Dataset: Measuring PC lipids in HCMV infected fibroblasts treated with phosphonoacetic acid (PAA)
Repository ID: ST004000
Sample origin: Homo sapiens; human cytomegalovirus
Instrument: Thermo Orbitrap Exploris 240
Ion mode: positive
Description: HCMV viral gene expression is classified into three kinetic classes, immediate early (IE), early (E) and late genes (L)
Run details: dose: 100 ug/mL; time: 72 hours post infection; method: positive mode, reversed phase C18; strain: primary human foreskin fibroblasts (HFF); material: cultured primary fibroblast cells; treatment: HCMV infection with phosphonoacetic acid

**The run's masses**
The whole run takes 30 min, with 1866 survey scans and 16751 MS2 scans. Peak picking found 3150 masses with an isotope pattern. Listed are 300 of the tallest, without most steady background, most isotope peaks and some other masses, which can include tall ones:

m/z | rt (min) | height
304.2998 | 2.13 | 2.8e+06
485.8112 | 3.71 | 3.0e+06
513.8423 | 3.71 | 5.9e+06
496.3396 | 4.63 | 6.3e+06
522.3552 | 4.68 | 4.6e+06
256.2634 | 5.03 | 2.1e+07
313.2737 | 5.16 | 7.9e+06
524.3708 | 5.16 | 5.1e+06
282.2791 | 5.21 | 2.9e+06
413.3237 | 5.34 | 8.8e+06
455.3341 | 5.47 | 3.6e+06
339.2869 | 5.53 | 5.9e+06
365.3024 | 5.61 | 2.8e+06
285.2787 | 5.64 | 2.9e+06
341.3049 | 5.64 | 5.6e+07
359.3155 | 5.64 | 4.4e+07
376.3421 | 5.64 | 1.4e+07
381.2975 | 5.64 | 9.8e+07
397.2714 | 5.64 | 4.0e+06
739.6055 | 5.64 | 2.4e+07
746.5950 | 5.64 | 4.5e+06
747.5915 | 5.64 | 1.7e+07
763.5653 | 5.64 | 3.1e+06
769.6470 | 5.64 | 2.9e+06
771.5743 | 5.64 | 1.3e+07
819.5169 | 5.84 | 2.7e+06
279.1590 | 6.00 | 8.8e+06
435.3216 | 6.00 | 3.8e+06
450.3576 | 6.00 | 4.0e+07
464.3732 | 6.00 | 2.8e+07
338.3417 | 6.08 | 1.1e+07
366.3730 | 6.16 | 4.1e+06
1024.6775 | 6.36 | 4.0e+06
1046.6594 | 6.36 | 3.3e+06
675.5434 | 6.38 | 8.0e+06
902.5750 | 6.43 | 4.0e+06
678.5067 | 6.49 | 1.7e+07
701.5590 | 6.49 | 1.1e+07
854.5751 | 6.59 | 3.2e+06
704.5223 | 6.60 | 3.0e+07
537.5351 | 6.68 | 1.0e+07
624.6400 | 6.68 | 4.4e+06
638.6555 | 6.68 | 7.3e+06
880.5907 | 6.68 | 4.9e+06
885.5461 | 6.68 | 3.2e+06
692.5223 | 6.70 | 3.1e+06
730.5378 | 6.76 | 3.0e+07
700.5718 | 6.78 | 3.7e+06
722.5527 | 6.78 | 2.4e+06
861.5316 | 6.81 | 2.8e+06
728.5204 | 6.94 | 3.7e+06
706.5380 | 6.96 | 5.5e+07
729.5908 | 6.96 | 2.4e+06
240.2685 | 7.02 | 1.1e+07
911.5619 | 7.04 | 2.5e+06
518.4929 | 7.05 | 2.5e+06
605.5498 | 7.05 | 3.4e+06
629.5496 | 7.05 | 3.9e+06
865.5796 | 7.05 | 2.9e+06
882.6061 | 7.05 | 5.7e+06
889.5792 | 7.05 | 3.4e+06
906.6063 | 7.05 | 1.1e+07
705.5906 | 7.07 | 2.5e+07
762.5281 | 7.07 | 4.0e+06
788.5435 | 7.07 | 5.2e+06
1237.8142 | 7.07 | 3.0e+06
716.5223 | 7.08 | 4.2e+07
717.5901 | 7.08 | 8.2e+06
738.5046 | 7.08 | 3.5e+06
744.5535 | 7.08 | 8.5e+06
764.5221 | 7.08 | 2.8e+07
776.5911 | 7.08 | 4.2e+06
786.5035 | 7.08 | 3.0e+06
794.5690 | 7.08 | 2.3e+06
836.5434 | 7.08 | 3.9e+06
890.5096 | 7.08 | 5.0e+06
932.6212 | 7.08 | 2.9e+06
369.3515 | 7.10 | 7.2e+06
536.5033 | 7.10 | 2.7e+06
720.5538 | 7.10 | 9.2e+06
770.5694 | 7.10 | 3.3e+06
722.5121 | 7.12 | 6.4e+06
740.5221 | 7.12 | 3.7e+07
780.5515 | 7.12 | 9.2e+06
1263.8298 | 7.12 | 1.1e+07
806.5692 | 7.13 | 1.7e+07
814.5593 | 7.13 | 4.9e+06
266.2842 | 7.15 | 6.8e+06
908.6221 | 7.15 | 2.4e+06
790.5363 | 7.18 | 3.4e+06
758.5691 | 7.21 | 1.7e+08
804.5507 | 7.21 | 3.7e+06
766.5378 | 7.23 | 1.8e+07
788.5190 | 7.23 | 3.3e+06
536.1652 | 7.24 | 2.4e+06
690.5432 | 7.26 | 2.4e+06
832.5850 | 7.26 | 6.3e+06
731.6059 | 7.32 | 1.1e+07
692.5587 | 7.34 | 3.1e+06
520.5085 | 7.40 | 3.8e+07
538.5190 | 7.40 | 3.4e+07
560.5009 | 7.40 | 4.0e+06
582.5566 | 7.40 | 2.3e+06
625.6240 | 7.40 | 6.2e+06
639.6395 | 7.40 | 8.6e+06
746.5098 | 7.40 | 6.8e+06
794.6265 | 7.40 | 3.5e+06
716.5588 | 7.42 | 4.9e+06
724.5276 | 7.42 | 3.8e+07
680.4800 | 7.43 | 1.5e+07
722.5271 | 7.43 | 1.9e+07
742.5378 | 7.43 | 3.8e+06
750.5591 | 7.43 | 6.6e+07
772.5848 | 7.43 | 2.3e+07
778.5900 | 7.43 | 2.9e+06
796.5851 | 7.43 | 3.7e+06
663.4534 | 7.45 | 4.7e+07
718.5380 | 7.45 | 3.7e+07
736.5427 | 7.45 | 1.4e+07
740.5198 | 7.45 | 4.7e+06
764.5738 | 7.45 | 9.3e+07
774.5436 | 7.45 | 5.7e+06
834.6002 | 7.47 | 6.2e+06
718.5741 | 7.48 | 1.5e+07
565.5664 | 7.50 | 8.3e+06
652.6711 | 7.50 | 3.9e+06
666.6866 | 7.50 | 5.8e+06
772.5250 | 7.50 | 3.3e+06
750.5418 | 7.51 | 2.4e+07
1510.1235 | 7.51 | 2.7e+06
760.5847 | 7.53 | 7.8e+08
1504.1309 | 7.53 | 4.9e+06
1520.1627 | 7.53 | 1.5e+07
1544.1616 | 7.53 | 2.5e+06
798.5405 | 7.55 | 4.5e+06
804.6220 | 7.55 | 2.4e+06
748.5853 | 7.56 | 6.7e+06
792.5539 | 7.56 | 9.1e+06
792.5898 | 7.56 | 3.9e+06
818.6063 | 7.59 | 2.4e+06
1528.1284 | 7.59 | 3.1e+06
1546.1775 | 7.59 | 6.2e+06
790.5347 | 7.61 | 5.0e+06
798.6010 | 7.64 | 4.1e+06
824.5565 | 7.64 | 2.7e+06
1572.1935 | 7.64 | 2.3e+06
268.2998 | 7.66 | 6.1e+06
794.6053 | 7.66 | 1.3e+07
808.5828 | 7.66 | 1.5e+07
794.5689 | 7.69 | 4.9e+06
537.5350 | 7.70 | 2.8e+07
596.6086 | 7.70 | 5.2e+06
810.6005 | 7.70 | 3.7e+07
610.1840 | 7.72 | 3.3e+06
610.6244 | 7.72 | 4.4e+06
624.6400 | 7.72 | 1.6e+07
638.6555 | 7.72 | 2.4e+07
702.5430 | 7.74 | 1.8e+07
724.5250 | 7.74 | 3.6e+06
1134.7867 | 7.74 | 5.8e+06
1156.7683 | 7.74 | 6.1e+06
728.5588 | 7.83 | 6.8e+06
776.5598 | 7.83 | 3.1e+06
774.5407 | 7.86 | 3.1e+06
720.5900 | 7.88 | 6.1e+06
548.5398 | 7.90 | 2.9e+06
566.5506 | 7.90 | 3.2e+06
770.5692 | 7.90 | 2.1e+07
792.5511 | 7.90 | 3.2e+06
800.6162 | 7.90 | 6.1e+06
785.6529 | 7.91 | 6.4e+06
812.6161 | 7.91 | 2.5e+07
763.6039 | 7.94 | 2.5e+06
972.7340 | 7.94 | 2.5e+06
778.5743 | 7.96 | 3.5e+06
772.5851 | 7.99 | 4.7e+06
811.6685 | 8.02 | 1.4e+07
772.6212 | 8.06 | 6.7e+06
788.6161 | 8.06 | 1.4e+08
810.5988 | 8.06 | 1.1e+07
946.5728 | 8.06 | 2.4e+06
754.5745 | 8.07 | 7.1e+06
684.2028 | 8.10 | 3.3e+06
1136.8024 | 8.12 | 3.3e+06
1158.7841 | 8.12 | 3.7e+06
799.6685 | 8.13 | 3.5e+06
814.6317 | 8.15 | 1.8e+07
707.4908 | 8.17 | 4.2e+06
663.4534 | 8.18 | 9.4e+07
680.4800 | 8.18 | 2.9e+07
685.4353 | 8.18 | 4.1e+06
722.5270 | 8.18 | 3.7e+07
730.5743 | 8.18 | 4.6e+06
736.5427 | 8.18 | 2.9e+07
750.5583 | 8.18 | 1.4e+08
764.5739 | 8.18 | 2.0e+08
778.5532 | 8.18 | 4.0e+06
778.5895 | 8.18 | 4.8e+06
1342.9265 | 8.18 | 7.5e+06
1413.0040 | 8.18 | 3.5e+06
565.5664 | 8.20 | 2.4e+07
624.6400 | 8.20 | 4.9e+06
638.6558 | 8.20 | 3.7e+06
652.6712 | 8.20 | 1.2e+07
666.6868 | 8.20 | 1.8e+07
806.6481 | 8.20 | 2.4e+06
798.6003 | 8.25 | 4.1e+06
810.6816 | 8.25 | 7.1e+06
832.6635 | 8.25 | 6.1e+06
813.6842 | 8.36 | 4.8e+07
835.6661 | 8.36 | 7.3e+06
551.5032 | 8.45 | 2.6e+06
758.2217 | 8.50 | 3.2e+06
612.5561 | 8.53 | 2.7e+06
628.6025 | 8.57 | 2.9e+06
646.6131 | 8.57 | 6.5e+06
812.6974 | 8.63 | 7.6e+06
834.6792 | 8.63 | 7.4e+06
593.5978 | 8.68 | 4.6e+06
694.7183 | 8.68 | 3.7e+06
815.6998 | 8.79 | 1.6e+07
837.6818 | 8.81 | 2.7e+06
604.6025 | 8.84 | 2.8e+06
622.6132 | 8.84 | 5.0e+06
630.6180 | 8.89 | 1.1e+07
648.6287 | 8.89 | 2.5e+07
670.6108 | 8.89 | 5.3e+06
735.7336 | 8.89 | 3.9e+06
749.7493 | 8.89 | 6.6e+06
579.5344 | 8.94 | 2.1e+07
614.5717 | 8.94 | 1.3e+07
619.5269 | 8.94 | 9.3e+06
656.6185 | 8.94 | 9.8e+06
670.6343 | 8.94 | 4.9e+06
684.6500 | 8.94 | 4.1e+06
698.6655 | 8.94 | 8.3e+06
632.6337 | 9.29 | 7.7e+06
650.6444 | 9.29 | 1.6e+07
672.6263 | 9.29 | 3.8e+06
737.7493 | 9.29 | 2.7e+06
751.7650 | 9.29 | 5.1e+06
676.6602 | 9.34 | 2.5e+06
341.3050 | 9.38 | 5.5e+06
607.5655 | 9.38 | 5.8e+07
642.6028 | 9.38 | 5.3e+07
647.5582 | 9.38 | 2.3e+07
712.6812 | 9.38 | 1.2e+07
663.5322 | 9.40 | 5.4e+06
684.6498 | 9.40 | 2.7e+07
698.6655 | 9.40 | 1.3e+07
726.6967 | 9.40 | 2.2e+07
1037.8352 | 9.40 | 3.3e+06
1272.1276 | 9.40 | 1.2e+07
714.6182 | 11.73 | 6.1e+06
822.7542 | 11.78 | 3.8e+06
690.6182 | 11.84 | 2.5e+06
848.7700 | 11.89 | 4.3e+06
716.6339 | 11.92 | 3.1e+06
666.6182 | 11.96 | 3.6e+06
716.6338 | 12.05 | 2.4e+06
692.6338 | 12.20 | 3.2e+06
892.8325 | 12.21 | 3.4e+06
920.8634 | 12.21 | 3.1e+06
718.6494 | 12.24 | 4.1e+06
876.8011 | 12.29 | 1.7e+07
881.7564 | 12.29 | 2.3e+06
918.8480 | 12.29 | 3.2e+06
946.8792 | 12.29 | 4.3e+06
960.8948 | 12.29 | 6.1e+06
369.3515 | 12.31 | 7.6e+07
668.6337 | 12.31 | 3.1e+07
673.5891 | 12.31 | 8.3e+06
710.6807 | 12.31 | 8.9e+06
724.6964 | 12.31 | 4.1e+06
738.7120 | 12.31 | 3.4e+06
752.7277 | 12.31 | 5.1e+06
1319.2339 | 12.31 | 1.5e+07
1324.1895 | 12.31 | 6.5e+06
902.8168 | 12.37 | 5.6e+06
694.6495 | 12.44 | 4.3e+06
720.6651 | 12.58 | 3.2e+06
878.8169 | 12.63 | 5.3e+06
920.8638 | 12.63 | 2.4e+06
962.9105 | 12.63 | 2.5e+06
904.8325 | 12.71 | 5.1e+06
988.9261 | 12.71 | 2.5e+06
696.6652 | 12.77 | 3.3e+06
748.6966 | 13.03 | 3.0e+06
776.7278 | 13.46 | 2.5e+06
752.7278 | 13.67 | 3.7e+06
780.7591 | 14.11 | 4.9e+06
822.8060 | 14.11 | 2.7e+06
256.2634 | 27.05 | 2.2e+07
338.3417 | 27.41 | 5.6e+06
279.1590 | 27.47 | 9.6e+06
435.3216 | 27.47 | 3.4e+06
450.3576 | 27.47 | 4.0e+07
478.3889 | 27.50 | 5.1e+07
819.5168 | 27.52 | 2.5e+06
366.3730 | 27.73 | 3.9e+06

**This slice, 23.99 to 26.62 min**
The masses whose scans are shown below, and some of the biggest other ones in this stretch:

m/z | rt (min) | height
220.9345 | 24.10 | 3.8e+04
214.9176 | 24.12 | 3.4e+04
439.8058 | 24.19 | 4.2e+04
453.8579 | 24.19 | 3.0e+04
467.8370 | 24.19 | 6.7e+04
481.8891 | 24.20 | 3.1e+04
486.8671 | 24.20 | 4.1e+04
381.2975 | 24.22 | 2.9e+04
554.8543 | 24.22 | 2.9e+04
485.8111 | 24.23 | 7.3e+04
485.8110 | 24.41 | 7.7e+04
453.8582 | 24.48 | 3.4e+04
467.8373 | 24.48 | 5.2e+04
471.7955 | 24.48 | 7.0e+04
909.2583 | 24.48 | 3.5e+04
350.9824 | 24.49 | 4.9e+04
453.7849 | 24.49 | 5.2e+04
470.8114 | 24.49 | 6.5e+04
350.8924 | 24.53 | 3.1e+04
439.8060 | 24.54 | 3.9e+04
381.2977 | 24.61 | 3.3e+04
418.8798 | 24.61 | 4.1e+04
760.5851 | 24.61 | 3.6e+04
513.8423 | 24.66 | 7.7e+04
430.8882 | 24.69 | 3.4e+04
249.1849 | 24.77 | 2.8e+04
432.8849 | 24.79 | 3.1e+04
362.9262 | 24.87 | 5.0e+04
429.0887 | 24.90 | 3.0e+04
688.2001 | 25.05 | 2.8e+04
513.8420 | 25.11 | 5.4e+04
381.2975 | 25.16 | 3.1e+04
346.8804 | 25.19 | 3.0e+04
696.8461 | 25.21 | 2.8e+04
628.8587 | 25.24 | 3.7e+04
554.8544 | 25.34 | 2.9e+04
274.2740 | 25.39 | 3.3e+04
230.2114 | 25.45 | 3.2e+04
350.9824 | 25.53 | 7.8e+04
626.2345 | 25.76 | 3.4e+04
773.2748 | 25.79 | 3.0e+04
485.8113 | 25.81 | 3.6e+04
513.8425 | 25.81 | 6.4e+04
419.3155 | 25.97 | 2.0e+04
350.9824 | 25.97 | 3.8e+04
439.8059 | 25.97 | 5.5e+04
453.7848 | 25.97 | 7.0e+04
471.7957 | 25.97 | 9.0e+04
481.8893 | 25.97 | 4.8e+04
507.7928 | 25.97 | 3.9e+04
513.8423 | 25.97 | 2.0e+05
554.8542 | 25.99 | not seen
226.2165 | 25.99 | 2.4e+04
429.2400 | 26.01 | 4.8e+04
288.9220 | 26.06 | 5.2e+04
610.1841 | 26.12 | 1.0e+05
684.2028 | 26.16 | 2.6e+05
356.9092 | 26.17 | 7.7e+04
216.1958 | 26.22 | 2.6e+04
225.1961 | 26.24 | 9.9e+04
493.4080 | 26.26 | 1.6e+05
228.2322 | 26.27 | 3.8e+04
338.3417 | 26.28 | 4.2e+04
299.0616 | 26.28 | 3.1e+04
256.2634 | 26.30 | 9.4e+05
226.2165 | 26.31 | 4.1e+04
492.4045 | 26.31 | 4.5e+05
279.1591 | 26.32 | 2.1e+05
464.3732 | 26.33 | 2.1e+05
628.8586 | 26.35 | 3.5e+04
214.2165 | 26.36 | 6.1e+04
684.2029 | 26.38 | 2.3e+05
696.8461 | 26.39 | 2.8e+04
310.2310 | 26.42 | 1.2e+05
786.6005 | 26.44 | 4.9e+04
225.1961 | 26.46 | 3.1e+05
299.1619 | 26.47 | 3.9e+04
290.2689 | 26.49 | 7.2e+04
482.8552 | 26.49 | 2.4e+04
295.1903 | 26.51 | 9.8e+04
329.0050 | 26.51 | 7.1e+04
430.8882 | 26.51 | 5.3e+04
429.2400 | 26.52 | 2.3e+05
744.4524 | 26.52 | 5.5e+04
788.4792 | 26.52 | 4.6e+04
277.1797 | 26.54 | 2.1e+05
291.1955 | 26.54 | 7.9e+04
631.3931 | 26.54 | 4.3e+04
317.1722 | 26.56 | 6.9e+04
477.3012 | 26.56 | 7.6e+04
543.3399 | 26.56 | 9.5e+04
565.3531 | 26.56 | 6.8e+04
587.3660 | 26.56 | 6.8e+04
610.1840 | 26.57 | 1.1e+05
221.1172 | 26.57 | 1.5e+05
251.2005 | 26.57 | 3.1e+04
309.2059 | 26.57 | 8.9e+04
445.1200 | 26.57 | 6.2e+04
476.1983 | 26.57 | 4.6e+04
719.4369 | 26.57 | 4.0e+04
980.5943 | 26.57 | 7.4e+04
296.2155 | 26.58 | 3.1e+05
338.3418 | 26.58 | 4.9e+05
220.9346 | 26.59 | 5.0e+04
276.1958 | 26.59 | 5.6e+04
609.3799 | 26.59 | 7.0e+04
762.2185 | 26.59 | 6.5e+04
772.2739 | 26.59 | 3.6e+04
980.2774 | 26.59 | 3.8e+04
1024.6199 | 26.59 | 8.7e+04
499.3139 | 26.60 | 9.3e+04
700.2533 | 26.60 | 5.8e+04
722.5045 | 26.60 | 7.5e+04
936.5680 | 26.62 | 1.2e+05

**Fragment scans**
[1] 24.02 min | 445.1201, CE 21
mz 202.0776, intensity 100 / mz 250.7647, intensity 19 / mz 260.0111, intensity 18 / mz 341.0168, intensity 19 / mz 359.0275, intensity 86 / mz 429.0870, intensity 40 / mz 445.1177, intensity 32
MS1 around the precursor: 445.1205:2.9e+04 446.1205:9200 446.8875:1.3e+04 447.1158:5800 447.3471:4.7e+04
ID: Reads as siloxane background ion. A better scan would help confirm this. Confidence 0.93.

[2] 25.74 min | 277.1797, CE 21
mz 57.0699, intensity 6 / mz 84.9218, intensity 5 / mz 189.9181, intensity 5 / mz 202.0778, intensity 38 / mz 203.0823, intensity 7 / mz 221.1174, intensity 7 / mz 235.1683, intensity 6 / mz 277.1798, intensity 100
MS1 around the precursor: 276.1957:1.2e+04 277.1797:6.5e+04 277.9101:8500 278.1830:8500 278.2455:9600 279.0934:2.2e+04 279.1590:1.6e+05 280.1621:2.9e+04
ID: Composition C17H25O3+; not identified further. A better scan would help confirm this.

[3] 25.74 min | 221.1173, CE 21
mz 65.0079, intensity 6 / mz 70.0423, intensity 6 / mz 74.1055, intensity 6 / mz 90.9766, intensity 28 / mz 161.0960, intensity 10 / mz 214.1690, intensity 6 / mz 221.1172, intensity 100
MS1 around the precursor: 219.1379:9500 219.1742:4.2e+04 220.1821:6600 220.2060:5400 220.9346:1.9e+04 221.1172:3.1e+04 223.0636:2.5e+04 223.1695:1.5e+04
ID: Ion formula probably C13H17O3+. A better scan would help confirm this.

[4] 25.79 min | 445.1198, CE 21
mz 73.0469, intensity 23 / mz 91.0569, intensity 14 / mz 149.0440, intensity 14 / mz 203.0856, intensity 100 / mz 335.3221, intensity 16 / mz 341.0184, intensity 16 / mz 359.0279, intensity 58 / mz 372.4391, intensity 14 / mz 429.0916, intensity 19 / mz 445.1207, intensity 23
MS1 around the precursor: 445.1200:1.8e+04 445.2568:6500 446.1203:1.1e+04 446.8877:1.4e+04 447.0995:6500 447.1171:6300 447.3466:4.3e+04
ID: Reads as siloxane background ion. Confidence 0.95.

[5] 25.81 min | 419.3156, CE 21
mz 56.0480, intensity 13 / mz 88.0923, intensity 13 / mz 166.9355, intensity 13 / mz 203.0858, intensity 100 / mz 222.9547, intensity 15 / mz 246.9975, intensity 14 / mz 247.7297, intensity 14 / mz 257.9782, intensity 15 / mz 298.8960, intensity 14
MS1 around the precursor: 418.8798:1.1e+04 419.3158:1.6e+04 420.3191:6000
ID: Ion formula probably C26H43O4+.

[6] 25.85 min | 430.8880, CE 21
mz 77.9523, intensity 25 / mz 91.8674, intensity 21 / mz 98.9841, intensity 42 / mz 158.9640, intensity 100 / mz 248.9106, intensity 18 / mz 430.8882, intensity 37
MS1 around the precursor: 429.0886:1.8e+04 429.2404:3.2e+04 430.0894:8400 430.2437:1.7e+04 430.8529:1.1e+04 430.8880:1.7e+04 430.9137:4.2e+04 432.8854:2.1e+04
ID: Reads as inorganic or metal-containing ion. Confidence 0.65. The spectrum may be mixed.

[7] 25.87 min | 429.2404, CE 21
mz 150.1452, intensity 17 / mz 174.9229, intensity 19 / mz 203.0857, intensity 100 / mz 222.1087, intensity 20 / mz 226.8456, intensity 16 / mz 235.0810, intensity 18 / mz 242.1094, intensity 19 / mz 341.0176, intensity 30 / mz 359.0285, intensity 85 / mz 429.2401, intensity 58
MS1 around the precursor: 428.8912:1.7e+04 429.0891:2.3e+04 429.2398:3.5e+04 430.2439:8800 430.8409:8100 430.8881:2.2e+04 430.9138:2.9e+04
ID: Reads as siloxane background ion. A better scan would help confirm this. Confidence 0.93. The spectrum may be mixed.

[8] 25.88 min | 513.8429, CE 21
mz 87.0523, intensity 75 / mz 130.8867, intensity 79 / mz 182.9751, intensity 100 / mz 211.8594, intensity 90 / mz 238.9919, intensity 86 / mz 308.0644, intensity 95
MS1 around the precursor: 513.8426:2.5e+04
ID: Reads as inorganic or metal-containing ion. A better scan would help confirm this. Confidence 0.78.

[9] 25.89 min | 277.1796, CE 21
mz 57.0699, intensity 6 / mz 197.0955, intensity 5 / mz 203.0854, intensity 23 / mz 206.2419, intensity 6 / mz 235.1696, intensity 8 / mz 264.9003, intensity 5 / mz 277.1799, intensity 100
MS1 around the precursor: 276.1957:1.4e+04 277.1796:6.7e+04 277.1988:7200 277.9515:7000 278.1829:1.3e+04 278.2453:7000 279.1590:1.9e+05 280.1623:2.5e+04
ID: Ion formula probably C17H25O3+. A better scan would help confirm this.

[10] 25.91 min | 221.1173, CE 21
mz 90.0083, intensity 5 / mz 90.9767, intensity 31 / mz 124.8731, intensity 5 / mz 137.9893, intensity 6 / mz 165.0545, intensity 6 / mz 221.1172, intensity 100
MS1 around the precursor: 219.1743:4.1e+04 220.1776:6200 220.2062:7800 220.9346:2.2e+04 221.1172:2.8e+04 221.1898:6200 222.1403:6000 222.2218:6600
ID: Ion formula probably C13H17O3+. Possibly formed in the source.

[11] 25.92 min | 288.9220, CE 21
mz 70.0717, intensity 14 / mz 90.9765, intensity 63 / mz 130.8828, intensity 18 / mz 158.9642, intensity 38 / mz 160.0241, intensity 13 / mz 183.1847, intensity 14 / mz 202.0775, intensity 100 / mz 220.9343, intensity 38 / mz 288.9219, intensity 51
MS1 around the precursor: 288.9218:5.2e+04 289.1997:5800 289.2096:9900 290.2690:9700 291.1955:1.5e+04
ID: Reads as inorganic or metal-containing ion. Confidence 0.80.

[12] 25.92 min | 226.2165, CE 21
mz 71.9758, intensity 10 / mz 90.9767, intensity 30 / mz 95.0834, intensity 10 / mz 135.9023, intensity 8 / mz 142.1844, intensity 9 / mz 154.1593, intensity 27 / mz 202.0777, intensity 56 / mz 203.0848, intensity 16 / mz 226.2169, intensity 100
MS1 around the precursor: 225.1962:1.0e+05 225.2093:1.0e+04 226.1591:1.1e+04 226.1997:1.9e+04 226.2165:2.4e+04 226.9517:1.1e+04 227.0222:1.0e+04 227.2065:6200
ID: Ion formula probably C14H28NO+. A better scan would help confirm this. The spectrum may be mixed.

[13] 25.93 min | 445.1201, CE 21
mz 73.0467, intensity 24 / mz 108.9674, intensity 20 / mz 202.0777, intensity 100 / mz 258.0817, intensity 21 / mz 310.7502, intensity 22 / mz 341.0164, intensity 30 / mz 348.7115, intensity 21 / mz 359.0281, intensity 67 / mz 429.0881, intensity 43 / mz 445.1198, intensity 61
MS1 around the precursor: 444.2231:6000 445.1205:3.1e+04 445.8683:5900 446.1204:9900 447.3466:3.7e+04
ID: Reads as siloxane background ion. A better scan would help confirm this. Confidence 0.93.

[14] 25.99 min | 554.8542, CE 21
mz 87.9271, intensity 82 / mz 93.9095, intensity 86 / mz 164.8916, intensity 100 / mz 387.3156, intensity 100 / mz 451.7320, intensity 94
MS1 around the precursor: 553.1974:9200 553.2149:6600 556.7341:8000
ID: Reads as inorganic or metal-containing ion. Confidence 0.65.

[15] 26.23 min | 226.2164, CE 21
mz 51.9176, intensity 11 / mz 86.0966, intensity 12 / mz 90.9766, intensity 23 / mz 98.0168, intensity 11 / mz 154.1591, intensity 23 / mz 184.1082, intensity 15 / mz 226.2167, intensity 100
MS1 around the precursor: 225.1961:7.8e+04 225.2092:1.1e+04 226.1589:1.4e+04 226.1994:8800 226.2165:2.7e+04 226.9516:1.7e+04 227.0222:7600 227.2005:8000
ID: Ion formula probably C14H28NO+. A better scan would help confirm this.

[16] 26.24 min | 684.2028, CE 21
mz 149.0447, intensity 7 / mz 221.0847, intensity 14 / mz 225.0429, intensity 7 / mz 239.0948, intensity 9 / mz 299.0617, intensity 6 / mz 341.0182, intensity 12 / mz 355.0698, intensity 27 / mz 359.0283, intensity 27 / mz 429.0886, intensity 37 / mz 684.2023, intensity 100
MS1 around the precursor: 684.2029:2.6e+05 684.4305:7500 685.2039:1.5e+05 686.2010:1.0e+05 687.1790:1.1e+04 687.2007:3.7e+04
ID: Reads as siloxane background ion. Confidence 0.95.

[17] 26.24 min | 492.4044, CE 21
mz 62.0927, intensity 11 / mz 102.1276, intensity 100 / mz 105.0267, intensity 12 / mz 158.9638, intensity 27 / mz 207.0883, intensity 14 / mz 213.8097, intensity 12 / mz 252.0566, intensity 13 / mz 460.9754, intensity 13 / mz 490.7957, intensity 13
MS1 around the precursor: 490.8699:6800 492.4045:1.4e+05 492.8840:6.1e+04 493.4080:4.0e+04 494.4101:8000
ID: [M+H]+ of C30H53NO4; a weak lead is CCCCCCNC(=O)CCC(C)C1CCC2C3C(O)CC4CC(O)CCC4(C)C3CC(O)C12C or something close to it. A better scan would help confirm this. Confidence 0.67.
Assigned peaks:
- 102.1276: C6H16N+
- 207.0883: C11H13NO3+•
Ranked candidates for C30H53NO4 [M+H]+:
- CCCCCCNC(=O)CCC(C)C1CCC2C3C(O)CC4CC(O)CCC4(C)C3CC(O)C12C (36%)
- CCCCCCNC(=O)CCC(C)C1CCC2C3C(O)C(O)C4CC(O)CCC4(C)C3CCC12C (in silico) (5%)
- other (59%)

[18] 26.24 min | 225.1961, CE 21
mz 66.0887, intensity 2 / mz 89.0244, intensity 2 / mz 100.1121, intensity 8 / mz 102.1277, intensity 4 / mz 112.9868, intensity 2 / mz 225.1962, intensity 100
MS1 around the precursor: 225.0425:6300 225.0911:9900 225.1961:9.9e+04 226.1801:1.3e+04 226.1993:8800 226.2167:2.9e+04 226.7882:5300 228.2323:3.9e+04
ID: Likely formula C13H24N2O ([M+H]+, ion C13H25N2O+). Confidence 0.75.
Assigned peaks:
- 100.1121: C6H14N+
- 102.1277: C6H16N+
- 225.1962: C13H25N2O+ precursor
Ranked candidates for C13H24N2O [M+H]+:
- Dicyclohexylurea, O=C(NC1CCCCC1)NC1CCCCC1 (36%)
- other (64%)

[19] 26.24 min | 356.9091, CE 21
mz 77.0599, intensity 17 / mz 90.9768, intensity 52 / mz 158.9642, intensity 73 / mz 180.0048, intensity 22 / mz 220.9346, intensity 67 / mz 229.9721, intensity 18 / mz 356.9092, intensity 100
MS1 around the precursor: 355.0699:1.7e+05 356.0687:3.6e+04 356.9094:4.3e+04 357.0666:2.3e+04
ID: Reads as inorganic or metal-containing ion. Confidence 0.80.

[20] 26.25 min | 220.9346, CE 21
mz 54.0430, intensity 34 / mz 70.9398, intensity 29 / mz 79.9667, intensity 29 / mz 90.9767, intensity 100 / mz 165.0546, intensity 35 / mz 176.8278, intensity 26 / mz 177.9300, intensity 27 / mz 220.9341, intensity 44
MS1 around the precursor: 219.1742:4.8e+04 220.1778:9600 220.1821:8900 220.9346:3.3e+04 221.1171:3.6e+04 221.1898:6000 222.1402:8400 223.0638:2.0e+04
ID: Reads as inorganic or metal-containing ion. Confidence 0.65. The spectrum may be mixed.

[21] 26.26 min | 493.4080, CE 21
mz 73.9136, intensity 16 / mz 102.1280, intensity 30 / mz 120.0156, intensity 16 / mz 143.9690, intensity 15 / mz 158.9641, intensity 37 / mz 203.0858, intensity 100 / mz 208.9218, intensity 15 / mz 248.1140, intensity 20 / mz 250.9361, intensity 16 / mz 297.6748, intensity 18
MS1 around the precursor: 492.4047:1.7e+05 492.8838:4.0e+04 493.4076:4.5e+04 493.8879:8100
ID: Ion formula probably C30H54NO4+. The selected precursor is its M+1 isotope peak. The spectrum may be mixed.

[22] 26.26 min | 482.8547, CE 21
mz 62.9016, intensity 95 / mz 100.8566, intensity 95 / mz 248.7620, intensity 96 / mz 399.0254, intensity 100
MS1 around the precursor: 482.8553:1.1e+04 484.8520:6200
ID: Reads as inorganic or metal-containing ion. Confidence 0.65.

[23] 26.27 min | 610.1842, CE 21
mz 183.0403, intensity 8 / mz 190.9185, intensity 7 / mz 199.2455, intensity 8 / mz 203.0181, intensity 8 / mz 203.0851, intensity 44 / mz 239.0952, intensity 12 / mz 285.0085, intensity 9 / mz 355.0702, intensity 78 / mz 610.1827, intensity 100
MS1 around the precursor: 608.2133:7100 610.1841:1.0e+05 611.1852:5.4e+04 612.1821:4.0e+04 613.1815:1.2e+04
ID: Reads as siloxane background ion. A better scan would help confirm this. Confidence 0.93.

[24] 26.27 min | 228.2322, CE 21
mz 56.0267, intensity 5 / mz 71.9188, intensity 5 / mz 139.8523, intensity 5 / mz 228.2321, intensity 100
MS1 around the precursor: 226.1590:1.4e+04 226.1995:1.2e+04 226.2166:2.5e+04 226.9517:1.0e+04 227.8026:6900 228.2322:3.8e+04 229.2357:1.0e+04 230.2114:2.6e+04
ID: Ion formula probably C14H30NO+. A better scan would help confirm this.

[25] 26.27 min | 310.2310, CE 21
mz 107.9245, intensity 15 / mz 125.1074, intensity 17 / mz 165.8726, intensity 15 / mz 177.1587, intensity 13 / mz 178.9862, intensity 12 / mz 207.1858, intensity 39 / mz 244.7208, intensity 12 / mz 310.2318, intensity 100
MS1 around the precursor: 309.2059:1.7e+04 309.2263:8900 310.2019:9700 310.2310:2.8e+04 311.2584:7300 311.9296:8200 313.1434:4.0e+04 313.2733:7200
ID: Ion formula probably C17H32N3S+. A better scan would help confirm this.

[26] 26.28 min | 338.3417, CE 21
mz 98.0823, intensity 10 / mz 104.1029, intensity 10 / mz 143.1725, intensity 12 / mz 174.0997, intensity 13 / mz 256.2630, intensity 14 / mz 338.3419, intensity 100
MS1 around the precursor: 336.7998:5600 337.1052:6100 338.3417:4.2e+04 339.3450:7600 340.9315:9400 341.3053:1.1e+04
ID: Ion formula probably C22H44NO+.

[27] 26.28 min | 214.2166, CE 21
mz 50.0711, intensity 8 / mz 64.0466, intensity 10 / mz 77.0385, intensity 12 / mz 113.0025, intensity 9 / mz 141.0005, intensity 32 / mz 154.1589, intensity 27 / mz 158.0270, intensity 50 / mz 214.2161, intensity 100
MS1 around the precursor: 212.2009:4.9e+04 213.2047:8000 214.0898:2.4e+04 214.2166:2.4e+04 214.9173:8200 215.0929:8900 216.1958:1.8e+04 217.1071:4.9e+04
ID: Ion formula probably C13H28NO+.

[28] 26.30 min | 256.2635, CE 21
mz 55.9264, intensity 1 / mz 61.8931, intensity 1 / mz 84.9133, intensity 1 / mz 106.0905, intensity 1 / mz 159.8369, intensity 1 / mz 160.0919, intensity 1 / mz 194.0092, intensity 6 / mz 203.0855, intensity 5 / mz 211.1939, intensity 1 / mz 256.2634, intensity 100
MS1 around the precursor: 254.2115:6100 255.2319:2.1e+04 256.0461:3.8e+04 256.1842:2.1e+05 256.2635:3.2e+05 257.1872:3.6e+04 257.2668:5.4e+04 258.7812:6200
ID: Ion formula probably C16H34NO+. A better scan would help confirm this.

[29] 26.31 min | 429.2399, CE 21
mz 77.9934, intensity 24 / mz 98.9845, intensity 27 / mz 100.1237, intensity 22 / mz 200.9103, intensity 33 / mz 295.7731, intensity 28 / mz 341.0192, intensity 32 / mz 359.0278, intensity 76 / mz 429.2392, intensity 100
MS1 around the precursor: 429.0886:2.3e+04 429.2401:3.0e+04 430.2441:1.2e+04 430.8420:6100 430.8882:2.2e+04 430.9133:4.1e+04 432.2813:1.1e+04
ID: Reads as siloxane background ion. A better scan would help confirm this. Confidence 0.93.

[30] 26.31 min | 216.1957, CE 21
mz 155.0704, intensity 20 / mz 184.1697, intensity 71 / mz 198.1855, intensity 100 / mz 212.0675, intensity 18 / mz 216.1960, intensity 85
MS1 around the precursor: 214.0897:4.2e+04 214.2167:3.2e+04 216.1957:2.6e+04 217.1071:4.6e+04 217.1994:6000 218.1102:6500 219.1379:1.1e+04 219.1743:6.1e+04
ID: Likely formula C12H25NO2 ([M+H]+, ion C12H26NO2+). Confidence 0.85.
Assigned peaks:
- 184.1697: C11H22NO+
- 198.1855: C12H24NO+
- 216.1960: C12H26NO2+ precursor

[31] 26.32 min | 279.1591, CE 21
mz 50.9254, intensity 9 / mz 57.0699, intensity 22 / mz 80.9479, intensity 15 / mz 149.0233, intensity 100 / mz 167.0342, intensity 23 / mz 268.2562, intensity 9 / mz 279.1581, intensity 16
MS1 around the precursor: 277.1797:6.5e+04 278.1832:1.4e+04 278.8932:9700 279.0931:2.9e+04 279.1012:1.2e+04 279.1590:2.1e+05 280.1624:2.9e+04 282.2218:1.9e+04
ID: Tentatively MEHP, CCCCC(CC)COC(=O)c1ccccc1C(=O)O (C16H22O4, [M+H]+). Confidence 0.65.
Assigned peaks:
- 57.0699: C4H9+
- 149.0233: C8H5O3+
- 167.0342: C8H7O4+
- 279.1581: C16H23O4+ precursor
Ranked candidates for C16H22O4 [M+H]+:
- MEHP, CCCCC(CC)COC(=O)c1ccccc1C(=O)O (65%)
- Octyl hydrogen phthalate, CCCCCCCCOC(=O)c1ccccc1C(=O)O (4%)
- other (31%)

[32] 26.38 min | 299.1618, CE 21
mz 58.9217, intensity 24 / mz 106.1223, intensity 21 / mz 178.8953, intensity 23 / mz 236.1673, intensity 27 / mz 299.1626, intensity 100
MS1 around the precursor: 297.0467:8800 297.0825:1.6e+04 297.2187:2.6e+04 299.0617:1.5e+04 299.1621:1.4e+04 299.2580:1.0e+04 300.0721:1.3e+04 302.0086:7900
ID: Composition C17H24NaO3+; not identified further. This ion alone may not settle the call. The spectrum may be mixed.

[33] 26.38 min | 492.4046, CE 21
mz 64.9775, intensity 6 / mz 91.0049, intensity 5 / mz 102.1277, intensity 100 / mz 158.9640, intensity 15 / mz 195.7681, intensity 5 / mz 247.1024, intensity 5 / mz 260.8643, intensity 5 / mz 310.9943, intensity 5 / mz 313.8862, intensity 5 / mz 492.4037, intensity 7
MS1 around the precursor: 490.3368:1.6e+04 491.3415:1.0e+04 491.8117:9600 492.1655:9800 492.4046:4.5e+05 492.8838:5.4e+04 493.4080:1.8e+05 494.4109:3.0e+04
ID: [M+H]+ of C30H53NO4; a weak lead is CCCCCCNC(=O)CCC(C)C1CCC2C3C(O)CC4CC(O)CCC4(C)C3CC(O)C12C or something close to it. A better scan would help confirm this. Confidence 0.67.
Assigned peaks:
- 102.1277: C6H16N+
- 492.4037: C30H54NO4+ precursor
Ranked candidates for C30H53NO4 [M+H]+:
- CCCCCCNC(=O)CCC(C)C1CCC2C3C(O)CC4CC(O)CCC4(C)C3CC(O)C12C (36%)
- CCCCCCNC(=O)CCC(C)C1CCC2C3C(O)C(O)C4CC(O)CCC4(C)C3CCC12C (in silico) (5%)
- other (59%)

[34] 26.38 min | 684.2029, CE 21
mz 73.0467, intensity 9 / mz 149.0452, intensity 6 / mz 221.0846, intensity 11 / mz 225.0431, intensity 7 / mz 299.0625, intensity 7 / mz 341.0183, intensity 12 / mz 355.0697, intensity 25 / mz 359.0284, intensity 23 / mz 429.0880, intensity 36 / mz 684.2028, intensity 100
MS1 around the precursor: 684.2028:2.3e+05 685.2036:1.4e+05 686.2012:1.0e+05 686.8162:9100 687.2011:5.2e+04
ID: Reads as siloxane background ion. Confidence 0.95.

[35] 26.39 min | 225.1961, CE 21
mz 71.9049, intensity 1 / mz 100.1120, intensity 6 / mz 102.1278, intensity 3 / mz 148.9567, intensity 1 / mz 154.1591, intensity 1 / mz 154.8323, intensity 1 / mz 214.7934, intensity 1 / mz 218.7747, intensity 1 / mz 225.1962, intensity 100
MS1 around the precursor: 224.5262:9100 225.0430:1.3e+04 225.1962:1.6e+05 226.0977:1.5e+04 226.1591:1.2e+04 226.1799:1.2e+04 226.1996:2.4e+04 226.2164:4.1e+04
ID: Likely formula C13H24N2O ([M+H]+, ion C13H25N2O+). Confidence 0.74.
Assigned peaks:
- 100.1120: C6H14N+
- 102.1278: C6H16N+
- 154.1591: C10H20N+
- 225.1962: C13H25N2O+ precursor
Ranked candidates for C13H24N2O [M+H]+:
- Dicyclohexylurea, O=C(NC1CCCCC1)NC1CCCCC1 (38%)
- other (62%)

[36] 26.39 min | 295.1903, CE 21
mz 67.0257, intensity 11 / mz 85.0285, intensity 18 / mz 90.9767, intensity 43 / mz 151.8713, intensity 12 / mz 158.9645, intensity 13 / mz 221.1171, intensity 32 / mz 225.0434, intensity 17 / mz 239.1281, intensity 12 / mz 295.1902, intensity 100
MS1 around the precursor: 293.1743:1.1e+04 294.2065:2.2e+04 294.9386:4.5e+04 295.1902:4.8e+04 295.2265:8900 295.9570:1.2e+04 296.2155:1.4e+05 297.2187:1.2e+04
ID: Likely formula C17H26O4 ([M+H]+, ion C17H27O4+). The spectrum may be mixed.

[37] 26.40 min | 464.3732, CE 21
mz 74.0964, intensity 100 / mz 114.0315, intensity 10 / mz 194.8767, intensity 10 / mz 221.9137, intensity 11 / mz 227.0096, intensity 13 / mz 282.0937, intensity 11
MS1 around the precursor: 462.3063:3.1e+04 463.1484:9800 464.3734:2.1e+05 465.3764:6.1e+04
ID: Ion formula probably C28H50NO4+. A better scan would help confirm this. Confidence 0.76.
Assigned peaks:
- 74.0964: C4H12N+

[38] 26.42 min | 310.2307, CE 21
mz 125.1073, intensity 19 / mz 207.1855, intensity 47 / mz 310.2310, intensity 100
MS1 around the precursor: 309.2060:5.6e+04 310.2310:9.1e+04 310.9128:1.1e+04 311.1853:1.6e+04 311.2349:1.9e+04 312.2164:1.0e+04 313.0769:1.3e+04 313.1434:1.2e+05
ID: Tentatively N,N'-dicyclohexylthiomorpholine-4-carboximidamide, C1CCC(N=C(NC2CCCCC2)N2CCSCC2)CC1 (C17H31N3S, [M+H]+). Confidence 0.57.
Assigned peaks:
- 125.1073: C7H13N2+
- 207.1855: C13H23N2+
- 310.2310: C17H32N3S+ precursor
Ranked candidates for C17H31N3S [M+H]+:
- N,N'-dicyclohexylthiomorpholine-4-carboximidamide, C1CCC(N=C(NC2CCCCC2)N2CCSCC2)CC1 (57%)
- other (43%)

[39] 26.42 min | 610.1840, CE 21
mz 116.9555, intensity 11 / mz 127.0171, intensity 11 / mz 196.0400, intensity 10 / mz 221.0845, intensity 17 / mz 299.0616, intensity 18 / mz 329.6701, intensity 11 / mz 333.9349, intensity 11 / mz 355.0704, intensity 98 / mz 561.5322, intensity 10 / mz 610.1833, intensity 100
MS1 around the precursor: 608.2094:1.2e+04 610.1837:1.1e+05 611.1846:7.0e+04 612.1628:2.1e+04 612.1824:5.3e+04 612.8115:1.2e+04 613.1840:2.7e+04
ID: Reads as siloxane background ion. A better scan would help confirm this. Confidence 0.93.

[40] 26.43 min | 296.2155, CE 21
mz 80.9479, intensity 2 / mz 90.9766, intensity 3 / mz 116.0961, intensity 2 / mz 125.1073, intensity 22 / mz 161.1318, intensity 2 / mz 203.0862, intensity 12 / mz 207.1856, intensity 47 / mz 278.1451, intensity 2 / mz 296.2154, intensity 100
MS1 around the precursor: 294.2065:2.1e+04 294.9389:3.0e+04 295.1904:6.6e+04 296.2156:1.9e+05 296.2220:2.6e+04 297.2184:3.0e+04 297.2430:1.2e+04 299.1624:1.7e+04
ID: Ranked ion formulas (unconfirmed): C16H30N3S+ 0.43.

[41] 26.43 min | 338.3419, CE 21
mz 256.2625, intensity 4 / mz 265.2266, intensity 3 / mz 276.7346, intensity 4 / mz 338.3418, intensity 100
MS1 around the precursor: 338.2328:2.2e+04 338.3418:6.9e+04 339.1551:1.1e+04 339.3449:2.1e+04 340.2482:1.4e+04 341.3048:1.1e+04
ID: Composition C22H44NO+; not identified further. A better scan would help confirm this.

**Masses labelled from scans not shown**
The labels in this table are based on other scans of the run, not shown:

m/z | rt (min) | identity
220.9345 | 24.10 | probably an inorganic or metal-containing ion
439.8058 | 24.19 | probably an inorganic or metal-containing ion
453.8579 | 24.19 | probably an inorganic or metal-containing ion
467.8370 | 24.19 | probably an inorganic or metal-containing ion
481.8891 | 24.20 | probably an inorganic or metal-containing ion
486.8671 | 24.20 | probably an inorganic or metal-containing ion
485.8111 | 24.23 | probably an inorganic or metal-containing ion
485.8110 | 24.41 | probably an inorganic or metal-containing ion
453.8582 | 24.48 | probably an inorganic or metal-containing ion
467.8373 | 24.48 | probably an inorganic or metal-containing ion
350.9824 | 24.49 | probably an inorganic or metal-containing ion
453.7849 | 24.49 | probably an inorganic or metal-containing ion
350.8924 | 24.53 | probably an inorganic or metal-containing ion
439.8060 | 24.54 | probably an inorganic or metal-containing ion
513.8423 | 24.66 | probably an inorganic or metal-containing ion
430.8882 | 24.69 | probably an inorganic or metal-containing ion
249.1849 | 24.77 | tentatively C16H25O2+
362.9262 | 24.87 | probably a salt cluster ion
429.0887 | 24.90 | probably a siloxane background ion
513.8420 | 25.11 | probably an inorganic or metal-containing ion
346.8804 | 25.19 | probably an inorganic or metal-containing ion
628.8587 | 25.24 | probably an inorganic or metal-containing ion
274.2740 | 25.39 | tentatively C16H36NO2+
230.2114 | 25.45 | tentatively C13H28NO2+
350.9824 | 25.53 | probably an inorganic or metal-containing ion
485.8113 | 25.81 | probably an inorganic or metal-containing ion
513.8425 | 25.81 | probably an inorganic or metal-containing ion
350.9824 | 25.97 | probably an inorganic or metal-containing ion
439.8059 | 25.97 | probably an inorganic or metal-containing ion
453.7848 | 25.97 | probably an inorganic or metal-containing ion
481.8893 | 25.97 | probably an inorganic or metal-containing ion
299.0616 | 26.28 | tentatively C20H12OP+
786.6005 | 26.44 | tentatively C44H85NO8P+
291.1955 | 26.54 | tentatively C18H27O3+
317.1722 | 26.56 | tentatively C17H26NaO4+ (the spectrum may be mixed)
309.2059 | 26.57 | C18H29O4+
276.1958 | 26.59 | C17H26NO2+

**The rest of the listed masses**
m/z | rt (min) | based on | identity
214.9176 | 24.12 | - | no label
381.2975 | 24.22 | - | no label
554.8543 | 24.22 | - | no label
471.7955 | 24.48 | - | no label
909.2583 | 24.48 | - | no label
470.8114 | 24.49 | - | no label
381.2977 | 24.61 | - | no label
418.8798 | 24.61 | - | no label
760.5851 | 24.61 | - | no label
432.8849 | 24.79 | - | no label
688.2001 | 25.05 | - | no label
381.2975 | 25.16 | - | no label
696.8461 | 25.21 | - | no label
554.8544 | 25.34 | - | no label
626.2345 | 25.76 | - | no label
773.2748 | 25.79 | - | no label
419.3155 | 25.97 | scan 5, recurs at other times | tentatively C26H43O4+ (perhaps background, or a peak's tail)
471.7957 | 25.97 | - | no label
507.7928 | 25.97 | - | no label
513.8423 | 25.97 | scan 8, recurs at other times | probably an inorganic or metal-containing ion (perhaps background, or a peak's tail)
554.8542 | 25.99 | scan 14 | probably an inorganic or metal-containing ion (not in the survey scan, so doubtful)
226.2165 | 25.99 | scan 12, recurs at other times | tentatively C14H28NO+ (the spectrum may be mixed) (perhaps background, or a peak's tail)
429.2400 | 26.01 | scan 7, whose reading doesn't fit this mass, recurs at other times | no label (perhaps background, or a peak's tail)
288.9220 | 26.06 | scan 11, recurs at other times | probably an inorganic or metal-containing ion (perhaps background, or a peak's tail)
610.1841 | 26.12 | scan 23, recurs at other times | probably a siloxane background ion (perhaps background, or a peak's tail)
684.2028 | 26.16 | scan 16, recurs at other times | probably a siloxane background ion (perhaps background, or a peak's tail)
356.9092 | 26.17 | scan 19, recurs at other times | probably an inorganic or metal-containing ion (perhaps background, or a peak's tail)
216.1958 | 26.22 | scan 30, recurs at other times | probably C12H25NO2 [M+H]+ (perhaps background, or a peak's tail)
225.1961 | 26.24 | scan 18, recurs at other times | probably C13H24N2O [M+H]+ (perhaps background, or a peak's tail)
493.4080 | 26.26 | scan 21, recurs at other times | perhaps an isotope peak of C30H54NO4+ (perhaps background, or a peak's tail)
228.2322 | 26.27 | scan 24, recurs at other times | tentatively C14H30NO+ (perhaps background, or a peak's tail)
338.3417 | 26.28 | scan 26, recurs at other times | tentatively C22H44NO+ (perhaps background, or a peak's tail)
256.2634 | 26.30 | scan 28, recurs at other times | tentatively C16H34NO+ (perhaps background, or a peak's tail)
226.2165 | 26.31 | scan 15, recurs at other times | tentatively C14H28NO+ (perhaps background, or a peak's tail)
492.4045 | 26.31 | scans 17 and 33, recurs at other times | tentatively CCCCCCNC(=O)CCC(C)C1CCC2C3C(O)CC4CC(O)CCC4(C)C3CC(O)C12C or an isomer, C30H53NO4 [M+H]+ (perhaps background, or a peak's tail)
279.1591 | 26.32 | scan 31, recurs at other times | tentatively MEHP, C16H22O4 [M+H]+, usually a lab contaminant (perhaps background, or a peak's tail)
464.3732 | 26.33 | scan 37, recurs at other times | tentatively C28H50NO4+ (perhaps background, or a peak's tail)
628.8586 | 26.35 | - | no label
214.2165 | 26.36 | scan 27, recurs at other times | tentatively C13H28NO+ (perhaps background, or a peak's tail)
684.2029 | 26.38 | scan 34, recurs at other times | probably a siloxane background ion (perhaps background, or a peak's tail)
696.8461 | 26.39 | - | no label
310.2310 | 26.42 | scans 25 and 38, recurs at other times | tentatively N,N'-dicyclohexylthiomorpholine-4-carboximidamide, C17H31N3S [M+H]+ (perhaps background, or a peak's tail)
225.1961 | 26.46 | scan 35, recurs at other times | probably C13H24N2O [M+H]+ (perhaps background, or a peak's tail)
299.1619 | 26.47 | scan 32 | probably C17H24NaO3+ (the spectrum may be mixed)
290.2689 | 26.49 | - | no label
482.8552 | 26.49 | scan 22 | probably an inorganic or metal-containing ion
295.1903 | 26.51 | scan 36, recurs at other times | probably C17H26O4 [M+H]+ (the spectrum may be mixed) (perhaps background, or a peak's tail)
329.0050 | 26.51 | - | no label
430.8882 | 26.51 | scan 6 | probably an inorganic or metal-containing ion
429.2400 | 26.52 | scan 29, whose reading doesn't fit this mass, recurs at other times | no label (perhaps background, or a peak's tail)
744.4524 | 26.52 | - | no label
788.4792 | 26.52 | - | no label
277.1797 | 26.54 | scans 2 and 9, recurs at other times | probably C17H25O3+ (perhaps background, or a peak's tail)
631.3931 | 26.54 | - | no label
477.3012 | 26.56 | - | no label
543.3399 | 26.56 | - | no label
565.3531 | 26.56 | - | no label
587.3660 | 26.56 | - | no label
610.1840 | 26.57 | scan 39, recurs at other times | probably a siloxane background ion (perhaps background, or a peak's tail)
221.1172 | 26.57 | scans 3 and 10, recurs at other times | tentatively C13H17O3+ (perhaps background, or a peak's tail)
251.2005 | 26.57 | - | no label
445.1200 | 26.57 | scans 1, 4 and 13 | probably a siloxane background ion
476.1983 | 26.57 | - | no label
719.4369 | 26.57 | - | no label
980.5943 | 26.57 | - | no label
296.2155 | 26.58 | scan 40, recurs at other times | no label (perhaps background, or a peak's tail)
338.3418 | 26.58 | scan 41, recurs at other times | probably C22H44NO+ (perhaps background, or a peak's tail)
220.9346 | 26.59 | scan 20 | probably an inorganic or metal-containing ion
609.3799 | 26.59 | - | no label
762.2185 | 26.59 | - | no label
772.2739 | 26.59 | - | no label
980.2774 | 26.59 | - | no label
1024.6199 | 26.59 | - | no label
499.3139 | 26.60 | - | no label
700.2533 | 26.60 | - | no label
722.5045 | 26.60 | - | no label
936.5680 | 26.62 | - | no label